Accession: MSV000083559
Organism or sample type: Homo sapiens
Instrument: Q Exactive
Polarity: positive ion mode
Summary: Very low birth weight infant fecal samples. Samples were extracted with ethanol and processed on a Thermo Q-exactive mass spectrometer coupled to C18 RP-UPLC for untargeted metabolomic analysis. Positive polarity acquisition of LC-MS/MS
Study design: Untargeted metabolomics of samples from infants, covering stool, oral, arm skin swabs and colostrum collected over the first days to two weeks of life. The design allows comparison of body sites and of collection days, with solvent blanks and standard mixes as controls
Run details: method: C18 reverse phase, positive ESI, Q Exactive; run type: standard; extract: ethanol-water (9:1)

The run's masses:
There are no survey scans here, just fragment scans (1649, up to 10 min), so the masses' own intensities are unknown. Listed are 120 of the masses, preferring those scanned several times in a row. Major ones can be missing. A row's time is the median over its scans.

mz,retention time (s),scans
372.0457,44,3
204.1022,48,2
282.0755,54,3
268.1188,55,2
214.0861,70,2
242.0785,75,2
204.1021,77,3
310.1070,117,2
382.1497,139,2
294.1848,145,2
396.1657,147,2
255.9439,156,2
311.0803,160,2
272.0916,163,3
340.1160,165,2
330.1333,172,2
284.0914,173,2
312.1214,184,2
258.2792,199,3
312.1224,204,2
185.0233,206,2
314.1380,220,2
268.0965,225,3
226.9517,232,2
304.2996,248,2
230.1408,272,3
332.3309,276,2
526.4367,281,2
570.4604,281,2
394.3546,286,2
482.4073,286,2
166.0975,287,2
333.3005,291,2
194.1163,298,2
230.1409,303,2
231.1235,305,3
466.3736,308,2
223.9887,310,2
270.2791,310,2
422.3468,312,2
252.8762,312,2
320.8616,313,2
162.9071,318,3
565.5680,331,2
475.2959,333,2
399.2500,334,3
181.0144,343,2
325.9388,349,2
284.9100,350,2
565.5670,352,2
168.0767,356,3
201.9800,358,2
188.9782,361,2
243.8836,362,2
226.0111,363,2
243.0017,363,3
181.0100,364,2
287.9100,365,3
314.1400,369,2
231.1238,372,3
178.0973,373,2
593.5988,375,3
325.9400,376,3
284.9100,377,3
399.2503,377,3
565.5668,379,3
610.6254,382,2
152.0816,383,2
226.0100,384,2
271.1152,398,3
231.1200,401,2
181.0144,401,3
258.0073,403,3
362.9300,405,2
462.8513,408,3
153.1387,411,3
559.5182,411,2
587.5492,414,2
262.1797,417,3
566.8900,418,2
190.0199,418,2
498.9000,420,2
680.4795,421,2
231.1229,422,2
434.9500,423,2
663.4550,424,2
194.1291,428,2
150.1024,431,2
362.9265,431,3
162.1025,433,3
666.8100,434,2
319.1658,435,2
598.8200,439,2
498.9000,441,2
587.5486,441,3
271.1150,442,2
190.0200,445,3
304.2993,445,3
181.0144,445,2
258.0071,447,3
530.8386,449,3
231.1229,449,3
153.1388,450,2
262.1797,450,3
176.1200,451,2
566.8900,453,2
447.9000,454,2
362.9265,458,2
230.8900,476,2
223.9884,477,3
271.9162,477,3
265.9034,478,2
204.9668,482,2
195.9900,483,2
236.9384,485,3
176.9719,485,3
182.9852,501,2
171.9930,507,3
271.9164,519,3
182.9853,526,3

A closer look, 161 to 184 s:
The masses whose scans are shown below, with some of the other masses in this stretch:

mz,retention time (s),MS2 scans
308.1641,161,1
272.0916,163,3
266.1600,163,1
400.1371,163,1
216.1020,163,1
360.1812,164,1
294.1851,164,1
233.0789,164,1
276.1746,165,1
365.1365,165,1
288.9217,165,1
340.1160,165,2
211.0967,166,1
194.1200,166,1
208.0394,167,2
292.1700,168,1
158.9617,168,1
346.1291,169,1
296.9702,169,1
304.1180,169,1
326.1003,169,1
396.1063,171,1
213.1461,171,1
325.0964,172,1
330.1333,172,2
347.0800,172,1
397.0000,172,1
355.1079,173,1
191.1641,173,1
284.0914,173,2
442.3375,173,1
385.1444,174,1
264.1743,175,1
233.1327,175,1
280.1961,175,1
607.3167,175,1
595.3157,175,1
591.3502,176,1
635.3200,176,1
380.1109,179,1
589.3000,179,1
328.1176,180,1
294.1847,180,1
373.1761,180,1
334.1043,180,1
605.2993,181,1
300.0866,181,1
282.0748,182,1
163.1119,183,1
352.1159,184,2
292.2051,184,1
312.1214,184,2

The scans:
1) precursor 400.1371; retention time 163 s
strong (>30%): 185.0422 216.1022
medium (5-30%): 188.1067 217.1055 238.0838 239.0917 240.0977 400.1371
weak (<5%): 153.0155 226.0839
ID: Likely formula C19H23NO7 ([M+Na]+, ion C19H23NNaO7+). Estimated probability 0.85.
Assigned peaks: m/z 153.0155 C5H6NaO4+ | m/z 185.0422 C6H10NaO5+ | m/z 188.1067 C12H14NO+ | m/z 216.1022 C13H14NO2+ | m/z 226.0839 C12H13NNaO2+ | m/z 238.0838 C13H13NNaO2+ | m/z 239.0917 C12H15O5+ | m/z 400.1371 precursor

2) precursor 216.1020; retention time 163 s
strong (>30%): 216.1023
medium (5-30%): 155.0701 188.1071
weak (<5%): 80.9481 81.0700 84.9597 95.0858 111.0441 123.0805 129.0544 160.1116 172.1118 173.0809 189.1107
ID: Tentative composition C13H14NO2+. Estimated probability 0.53.
Assigned peaks: m/z 95.0858 C7H11+ | m/z 111.0441 C6H7O2+ | m/z 123.0805 C8H11O+ (loss of C5H3NO) | m/z 160.1116 C11H14N+ (loss of C2O2) | m/z 172.1118 C12H14N+ (loss of CO2) | m/z 188.1071 C12H14NO+ (loss of CO) | m/z 216.1023 precursor

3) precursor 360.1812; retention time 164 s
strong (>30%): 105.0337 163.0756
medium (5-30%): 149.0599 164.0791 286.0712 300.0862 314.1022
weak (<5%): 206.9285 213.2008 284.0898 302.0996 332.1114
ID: Likely formula C20H22O5 ([M+NH4]+, ion C20H26NO5+). A better scan would help confirm this. Estimated probability 0.88.
Candidates for C20H22O5 [M+NH4]+, with the chance of each: Di(propylene glycol) dibenzoate, CC(COCC(C)OC(=O)c1ccccc1)OC(=O)c1ccccc1 0.27 | 2-(2-benzoyloxypropoxy)propyl benzoate, CC(COC(=O)c1ccccc1)OCC(C)OC(=O)c1ccccc1 0.11 | 3-(3-benzoyloxypropoxy)propyl benzoate, O=C(OCCCOCCCOC(=O)c1ccccc1)c1ccccc1 0.07 | 2-(1-benzoyloxypropan-2-yloxy)propyl benzoate, CC(COC(=O)c1ccccc1)OC(C)COC(=O)c1ccccc1 0.06 | other 0.49
Assigned peaks: m/z 105.0337 C7H5O+ | m/z 149.0599 C9H9O2+ | m/z 163.0756 C10H11O2+

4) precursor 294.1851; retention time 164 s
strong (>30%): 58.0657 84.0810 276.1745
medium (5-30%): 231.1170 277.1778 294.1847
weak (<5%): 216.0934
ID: Tentatively E-10-Hydroxyamitriptyline, CN(C)CCC=C1c2ccccc2CC(O)c2ccccc21 (C20H23NO, [M+H]+). Estimated probability 0.70. Class: Dibenzocycloheptenes.
Candidates for C20H23NO [M+H]+, with the chance of each: E-10-Hydroxyamitriptyline, CN(C)CCC=C1c2ccccc2CC(O)c2ccccc21 0.70 | CN(C)CCCC1(O)c2ccccc2C=Cc2ccccc21 0.07 | other 0.23
Assigned peaks: m/z 58.0657 C3H8N+ | m/z 84.0810 C5H10N+ | m/z 231.1170 C18H15+ | m/z 276.1745 C20H22N+ (loss of H2O) | m/z 294.1847 precursor

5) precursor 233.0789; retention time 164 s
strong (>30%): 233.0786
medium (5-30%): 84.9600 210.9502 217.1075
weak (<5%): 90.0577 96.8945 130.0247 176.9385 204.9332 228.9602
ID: Reads as inorganic or metal-containing ion. A better scan would help confirm this. Estimated probability 0.78.

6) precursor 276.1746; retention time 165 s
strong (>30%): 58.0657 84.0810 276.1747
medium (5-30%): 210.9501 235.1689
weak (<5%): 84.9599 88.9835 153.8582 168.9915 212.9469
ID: Comes out with scan 4, and the two masses fit one molecule, C20H23NO, as [M+H]+ there and [M+H-H2O]+ here. That would make the ion C20H22N+.
Candidates for C20H21N [M+H]+, with the chance of each: cyclobenzaprine, CN(C)CCC=C1c2ccccc2C=Cc2ccccc21 0.20 | other 0.80
Assigned peaks: m/z 58.0657 C3H8N+ | m/z 84.0810 C5H10N+ | m/z 276.1747 precursor

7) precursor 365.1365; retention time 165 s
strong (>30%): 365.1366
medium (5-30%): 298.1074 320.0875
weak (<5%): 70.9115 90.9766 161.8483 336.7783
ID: Tentative composition C20H22NaO5+. A better scan would help confirm this.

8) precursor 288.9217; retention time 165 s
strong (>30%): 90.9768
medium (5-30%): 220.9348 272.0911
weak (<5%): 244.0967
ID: Reads as inorganic or metal-containing ion. Estimated probability 0.80.

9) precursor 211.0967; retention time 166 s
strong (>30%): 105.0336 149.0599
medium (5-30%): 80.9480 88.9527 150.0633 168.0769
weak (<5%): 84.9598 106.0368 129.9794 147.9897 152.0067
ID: Tentatively 2-(2-Hydroxyethoxy)ethyl benzoate, O=C(OCCOCCO)c1ccccc1 (C11H14O4, [M+H]+). Estimated probability 0.69. Class: Benzene and substituted derivatives. A better scan would help confirm this.
Candidates for C11H14O4 [M+H]+, with the chance of each: 2-(2-Hydroxyethoxy)ethyl benzoate, O=C(OCCOCCO)c1ccccc1 0.69 | other 0.31
Assigned peaks: m/z 105.0336 C7H5O+ | m/z 149.0599 C9H9O2+ (loss of C2H6O2)

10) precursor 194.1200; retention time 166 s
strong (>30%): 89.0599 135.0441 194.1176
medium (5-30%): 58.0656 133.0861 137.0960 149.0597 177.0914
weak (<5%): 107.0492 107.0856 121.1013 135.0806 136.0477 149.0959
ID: Likely formula C11H15NO2 ([M+H]+, ion C11H16NO2+). Estimated probability 0.84.
Assigned peaks: m/z 58.0656 C3H8N+ | m/z 107.0492 C7H7O+ (loss of C4H9NO) | m/z 107.0856 C8H11+ (loss of C3H5NO2) | m/z 121.1013 C9H13+ (loss of C2H3NO2) | m/z 135.0441 C8H7O2+ (loss of C3H9N) | m/z 135.0806 C9H11O+ (loss of C2H5NO) | m/z 137.0960 C9H13O+ (loss of C2H3NO) | m/z 149.0597 C9H9O2+ (loss of C2H7N) | m/z 149.0959 C10H13O+ (loss of CH3NO) | m/z 177.0914 C11H13O2+ (loss of NH3) | m/z 194.1176 precursor

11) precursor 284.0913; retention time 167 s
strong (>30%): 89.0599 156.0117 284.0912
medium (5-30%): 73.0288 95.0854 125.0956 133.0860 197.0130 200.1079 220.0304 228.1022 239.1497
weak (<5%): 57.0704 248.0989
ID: Tentative composition C16H14NO4+. Another ion of the same compound would help confirm this.

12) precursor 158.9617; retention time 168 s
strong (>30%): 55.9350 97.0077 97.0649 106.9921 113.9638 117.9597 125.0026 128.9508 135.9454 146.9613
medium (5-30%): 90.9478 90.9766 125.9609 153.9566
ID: Reads as salt cluster ion. Estimated probability 0.80.

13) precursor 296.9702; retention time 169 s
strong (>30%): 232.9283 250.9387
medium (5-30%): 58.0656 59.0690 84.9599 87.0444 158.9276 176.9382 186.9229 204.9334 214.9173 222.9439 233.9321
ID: Reads as inorganic or metal-containing ion. Estimated probability 0.80.

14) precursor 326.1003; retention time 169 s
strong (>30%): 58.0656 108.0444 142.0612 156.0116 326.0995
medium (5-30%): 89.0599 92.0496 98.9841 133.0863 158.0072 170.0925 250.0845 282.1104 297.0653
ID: Composition C16H17NNaO5+; not identified further. Another ion of the same compound would help confirm this.

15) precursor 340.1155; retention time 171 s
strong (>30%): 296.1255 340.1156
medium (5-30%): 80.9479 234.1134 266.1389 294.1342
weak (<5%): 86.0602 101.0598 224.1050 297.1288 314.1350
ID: Tentative composition C17H19NNaO5+. Estimated probability 0.68.
Assigned peaks: m/z 86.0602 C4H8NO+ | m/z 101.0598 C5H9O2+ | m/z 224.1050 C13H15NNaO+ | m/z 234.1134 C13H16NO3+ | m/z 296.1255 C16H19NNaO3+ (loss of CO2) | m/z 340.1156 precursor

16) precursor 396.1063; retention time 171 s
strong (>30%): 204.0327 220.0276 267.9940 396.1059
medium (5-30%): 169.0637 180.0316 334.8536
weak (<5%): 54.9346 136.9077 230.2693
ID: Tentative composition C19H19NNaO7+. Another ion of the same compound would help confirm this. Much of the strong signal is not assigned to this ion.

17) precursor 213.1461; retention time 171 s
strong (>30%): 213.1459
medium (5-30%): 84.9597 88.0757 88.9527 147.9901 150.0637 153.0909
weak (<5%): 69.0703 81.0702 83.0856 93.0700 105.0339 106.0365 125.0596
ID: Composition C10H22NaO3+; not identified further. Another ion of the same compound would help confirm this.

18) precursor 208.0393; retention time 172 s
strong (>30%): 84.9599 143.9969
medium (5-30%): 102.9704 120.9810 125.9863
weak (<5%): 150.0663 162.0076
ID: Likely calcium adduct ion: CaC7H10N3O2+. Estimated probability 0.80.

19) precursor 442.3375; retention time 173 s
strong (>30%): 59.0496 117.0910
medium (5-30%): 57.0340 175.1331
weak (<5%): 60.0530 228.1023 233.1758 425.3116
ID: [M+NH4]+ of C21H44O8, probably PPG (7), CC(O)COC(C)COC(C)COC(C)COC(C)COC(C)COC(C)CO. Estimated probability 0.86. Class: Organooxygen compounds.
Candidates for C21H44O8 [M+NH4]+, with the chance of each: PPG (7), CC(O)COC(C)COC(C)COC(C)COC(C)COC(C)COC(C)CO 0.86 | CC(O)COCC(C)OCC(C)OCC(C)OCC(C)OCC(C)OCC(C)O 0.03 | other 0.11
Assigned peaks: m/z 57.0340 C3H5O+ | m/z 59.0496 C3H7O+ | m/z 117.0910 C6H13O2+ | m/z 175.1331 C9H19O3+ | m/z 233.1758 C12H25O4+ | m/z 425.3116 C21H45O8+ (loss of NH3)

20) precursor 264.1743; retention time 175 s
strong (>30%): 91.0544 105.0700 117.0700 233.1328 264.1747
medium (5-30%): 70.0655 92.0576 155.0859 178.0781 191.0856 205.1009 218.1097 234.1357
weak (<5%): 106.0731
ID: [M+H]+ of C19H21N, probably Nortriptyline, CNCCC=C1c2ccccc2CCc2ccccc21. Estimated probability 0.74. Class: Dibenzocycloheptenes.
Candidates for C19H21N [M+H]+, with the chance of each: Nortriptyline, CNCCC=C1c2ccccc2CCc2ccccc21 0.74 | other 0.26
Assigned peaks: m/z 70.0655 C4H8N+ | m/z 91.0544 C7H7+ benzyl/tropylium | m/z 105.0700 C8H9+ | m/z 117.0700 C9H9+ | m/z 155.0859 C12H11+ | m/z 191.0856 C15H11+ (loss of C4H11N) | m/z 205.1009 C16H13+ (piece *C=C1c2ccccc2CCc2ccccc21) | m/z 218.1097 C17H14+• | m/z 233.1328 C18H17+ (loss of CH5N) | m/z 264.1747 precursor

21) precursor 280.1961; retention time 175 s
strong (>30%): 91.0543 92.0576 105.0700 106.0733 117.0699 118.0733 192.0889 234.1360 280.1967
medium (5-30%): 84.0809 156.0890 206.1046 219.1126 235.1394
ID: No annotation.

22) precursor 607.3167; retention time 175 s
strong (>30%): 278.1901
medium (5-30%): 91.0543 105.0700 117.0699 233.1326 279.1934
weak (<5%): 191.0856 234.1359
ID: By mass alone: 117.0699 C9H9+, 105.0700 C8H9+, 91.0543 C7H7+.

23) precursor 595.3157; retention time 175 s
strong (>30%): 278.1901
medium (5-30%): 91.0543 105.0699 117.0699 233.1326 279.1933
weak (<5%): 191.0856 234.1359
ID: By mass alone: 117.0699 C9H9+, 105.0699 C8H9+, 91.0543 C7H7+.

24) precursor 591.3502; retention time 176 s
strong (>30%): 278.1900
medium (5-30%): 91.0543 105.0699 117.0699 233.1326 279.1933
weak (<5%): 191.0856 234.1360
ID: By mass alone: 117.0699 C9H9+, 105.0699 C8H9+, 91.0543 C7H7+.

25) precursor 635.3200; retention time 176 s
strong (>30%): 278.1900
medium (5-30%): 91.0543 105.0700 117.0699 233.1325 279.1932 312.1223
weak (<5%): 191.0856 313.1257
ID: By mass alone: 117.0699 C9H9+, 105.0700 C8H9+, 91.0543 C7H7+.

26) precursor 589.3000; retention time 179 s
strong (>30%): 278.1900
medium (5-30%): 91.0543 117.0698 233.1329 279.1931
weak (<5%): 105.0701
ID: By mass alone: 117.0698 C9H9+, 91.0543 C7H7+.

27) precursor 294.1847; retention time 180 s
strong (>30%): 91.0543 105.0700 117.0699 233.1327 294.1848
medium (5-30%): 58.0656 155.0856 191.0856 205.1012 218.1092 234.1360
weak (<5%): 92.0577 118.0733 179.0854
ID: [M+H]+ of C20H23NO, probably Amitriptylinoxide, C[N+](C)([O-])CCC=C1c2ccccc2CCc2ccccc21. Estimated probability 0.83. Class: Dibenzocycloheptenes.
Candidates for C20H23NO [M+H]+, with the chance of each: Amitriptylinoxide, C[N+](C)([O-])CCC=C1c2ccccc2CCc2ccccc21 0.83 | other 0.17
Assigned peaks: m/z 58.0656 C3H8N+ dimethyliminium | m/z 91.0543 C7H7+ benzyl/tropylium | m/z 105.0700 C8H9+ | m/z 117.0699 C9H9+ | m/z 155.0856 C12H11+ | m/z 179.0854 C14H11+ | m/z 191.0856 C15H11+ | m/z 205.1012 C16H13+ (piece *C=C1c2ccccc2CCc2ccccc21) | m/z 233.1327 C18H17+ (piece *CCC=C1c2ccccc2CCc2ccccc21) | m/z 294.1848 precursor

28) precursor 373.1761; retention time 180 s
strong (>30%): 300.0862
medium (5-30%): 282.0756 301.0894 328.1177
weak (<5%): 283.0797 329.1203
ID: Neutral losses: C2H7N to 328.1177. Formula candidates: C20H25N2O5+, score 0.27.

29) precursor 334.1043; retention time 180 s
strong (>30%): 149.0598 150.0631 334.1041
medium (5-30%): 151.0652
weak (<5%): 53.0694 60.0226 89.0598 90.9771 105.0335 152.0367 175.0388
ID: Likely formula C18H17NO4 ([M+Na]+, ion C18H17NNaO4+). Another ion of the same compound would help confirm this. Estimated probability 0.88.
Assigned peaks: m/z 105.0335 C7H5O+ | m/z 149.0598 C9H9O2+ | m/z 175.0388 C10H7O3+ | m/z 334.1041 precursor

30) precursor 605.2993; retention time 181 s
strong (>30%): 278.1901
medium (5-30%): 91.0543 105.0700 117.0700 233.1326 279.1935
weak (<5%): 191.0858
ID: By mass alone: 117.0700 C9H9+, 105.0700 C8H9+, 91.0543 C7H7+.

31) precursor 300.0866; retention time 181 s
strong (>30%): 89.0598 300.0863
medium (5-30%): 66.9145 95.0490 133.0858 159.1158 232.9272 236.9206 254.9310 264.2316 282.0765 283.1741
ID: Tentative composition C16H14NO5+. This spectrum alone may not be enough to confirm it.

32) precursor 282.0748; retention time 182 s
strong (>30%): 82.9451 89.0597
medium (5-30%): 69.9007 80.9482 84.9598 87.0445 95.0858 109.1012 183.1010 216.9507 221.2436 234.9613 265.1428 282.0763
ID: By mass alone: 95.0858 C7H11+, 89.0597 C4H9O2+, 87.0445 C4H7O2+. Possible markers: 89.0597 (polyethylene glycol unit).

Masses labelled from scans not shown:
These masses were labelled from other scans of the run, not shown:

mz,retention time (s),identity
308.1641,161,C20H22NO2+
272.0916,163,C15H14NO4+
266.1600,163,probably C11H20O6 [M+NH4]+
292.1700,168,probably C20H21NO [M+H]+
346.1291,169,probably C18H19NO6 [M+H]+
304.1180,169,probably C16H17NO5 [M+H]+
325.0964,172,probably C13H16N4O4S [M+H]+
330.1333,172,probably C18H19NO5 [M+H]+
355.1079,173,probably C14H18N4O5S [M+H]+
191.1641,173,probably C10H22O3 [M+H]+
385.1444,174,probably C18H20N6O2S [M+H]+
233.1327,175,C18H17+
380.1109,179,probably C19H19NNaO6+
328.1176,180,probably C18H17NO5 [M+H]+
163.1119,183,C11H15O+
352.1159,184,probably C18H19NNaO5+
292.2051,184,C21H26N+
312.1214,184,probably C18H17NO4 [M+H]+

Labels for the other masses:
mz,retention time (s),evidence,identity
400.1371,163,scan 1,probably C19H23NO7 [M+Na]+
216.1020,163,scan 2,tentatively C13H14NO2+
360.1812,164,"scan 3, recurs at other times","probably C20H22O5 [M+NH4]+ (perhaps background, or a peak's tail)"
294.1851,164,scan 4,"tentatively E-10-Hydroxyamitriptyline, C20H23NO [M+H]+"
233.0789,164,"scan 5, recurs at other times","probably an inorganic or metal-containing ion (perhaps background, or a peak's tail)"
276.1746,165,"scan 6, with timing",probably [M+H-H2O]+ of the molecule that gives 294.1851 (tentatively E-10-Hydroxyamitriptyline)
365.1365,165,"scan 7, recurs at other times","tentatively C20H22NaO5+ (perhaps background, or a peak's tail)"
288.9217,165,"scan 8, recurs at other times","probably an inorganic or metal-containing ion (perhaps background, or a peak's tail)"
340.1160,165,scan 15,tentatively C17H19NNaO5+
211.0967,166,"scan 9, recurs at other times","tentatively 2-(2-Hydroxyethoxy)ethyl benzoate, C11H14O4 [M+H]+, usually a lab contaminant (perhaps background, or a peak's tail)"
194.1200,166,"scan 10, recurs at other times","probably C11H15NO2 [M+H]+ (perhaps background, or a peak's tail)"
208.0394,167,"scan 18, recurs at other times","probably a calcium adduct ion (perhaps background, or a peak's tail)"
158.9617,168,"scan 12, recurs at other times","probably a salt cluster ion (perhaps background, or a peak's tail)"
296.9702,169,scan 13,probably an inorganic or metal-containing ion
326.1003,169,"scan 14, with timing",probably [M+Na]+ of the molecule that gives 304.1180 (C16H17NO5)
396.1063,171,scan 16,tentatively C19H19NNaO7+ (the spectrum may be mixed)
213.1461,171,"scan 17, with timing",probably [M+Na]+ of the molecule that gives 191.1641 (C10H22O3)
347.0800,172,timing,probably [M+Na]+ of the molecule that gives 325.0964 (C13H16N4O4S)
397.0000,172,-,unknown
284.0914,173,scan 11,tentatively C16H14NO4+
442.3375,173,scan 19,"likely PPG (7), C21H44O8 [M+NH4]+, usually a lab contaminant"
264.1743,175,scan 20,"likely Nortriptyline, C19H21N [M+H]+"
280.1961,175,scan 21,unknown
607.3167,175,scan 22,unknown
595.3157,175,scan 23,unknown
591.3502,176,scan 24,unknown
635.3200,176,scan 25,unknown
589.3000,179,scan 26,unknown
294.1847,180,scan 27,"likely Amitriptylinoxide, C20H23NO [M+H]+"
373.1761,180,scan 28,unknown
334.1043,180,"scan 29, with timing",probably [M+Na]+ of the molecule that gives 312.1214 (C18H17NO4)
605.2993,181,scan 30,unknown
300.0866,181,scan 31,tentatively C16H14NO5+
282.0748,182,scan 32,unknown

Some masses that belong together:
- At 164 s, 2 masses probably come from one molecule, tentatively E-10-Hydroxyamitriptyline (C20H23NO): 294.1851 [M+H]+ and 276.1746 [M+H-H2O]+.
- At 169 s, 2 masses probably come from one molecule, C16H17NO5: 304.1180 [M+H]+ and 326.1003 [M+Na]+.
- At 172 s, 2 masses probably come from one molecule, C13H16N4O4S: 325.0964 [M+H]+ and 347.0800 [M+Na]+.
- At 173 s, 2 masses probably come from one molecule, C10H22O3: 191.1641 [M+H]+ and 213.1461 [M+Na]+.
- At 184 s, 2 masses probably come from one molecule, C18H17NO4: 312.1214 [M+H]+ and 334.1043 [M+Na]+.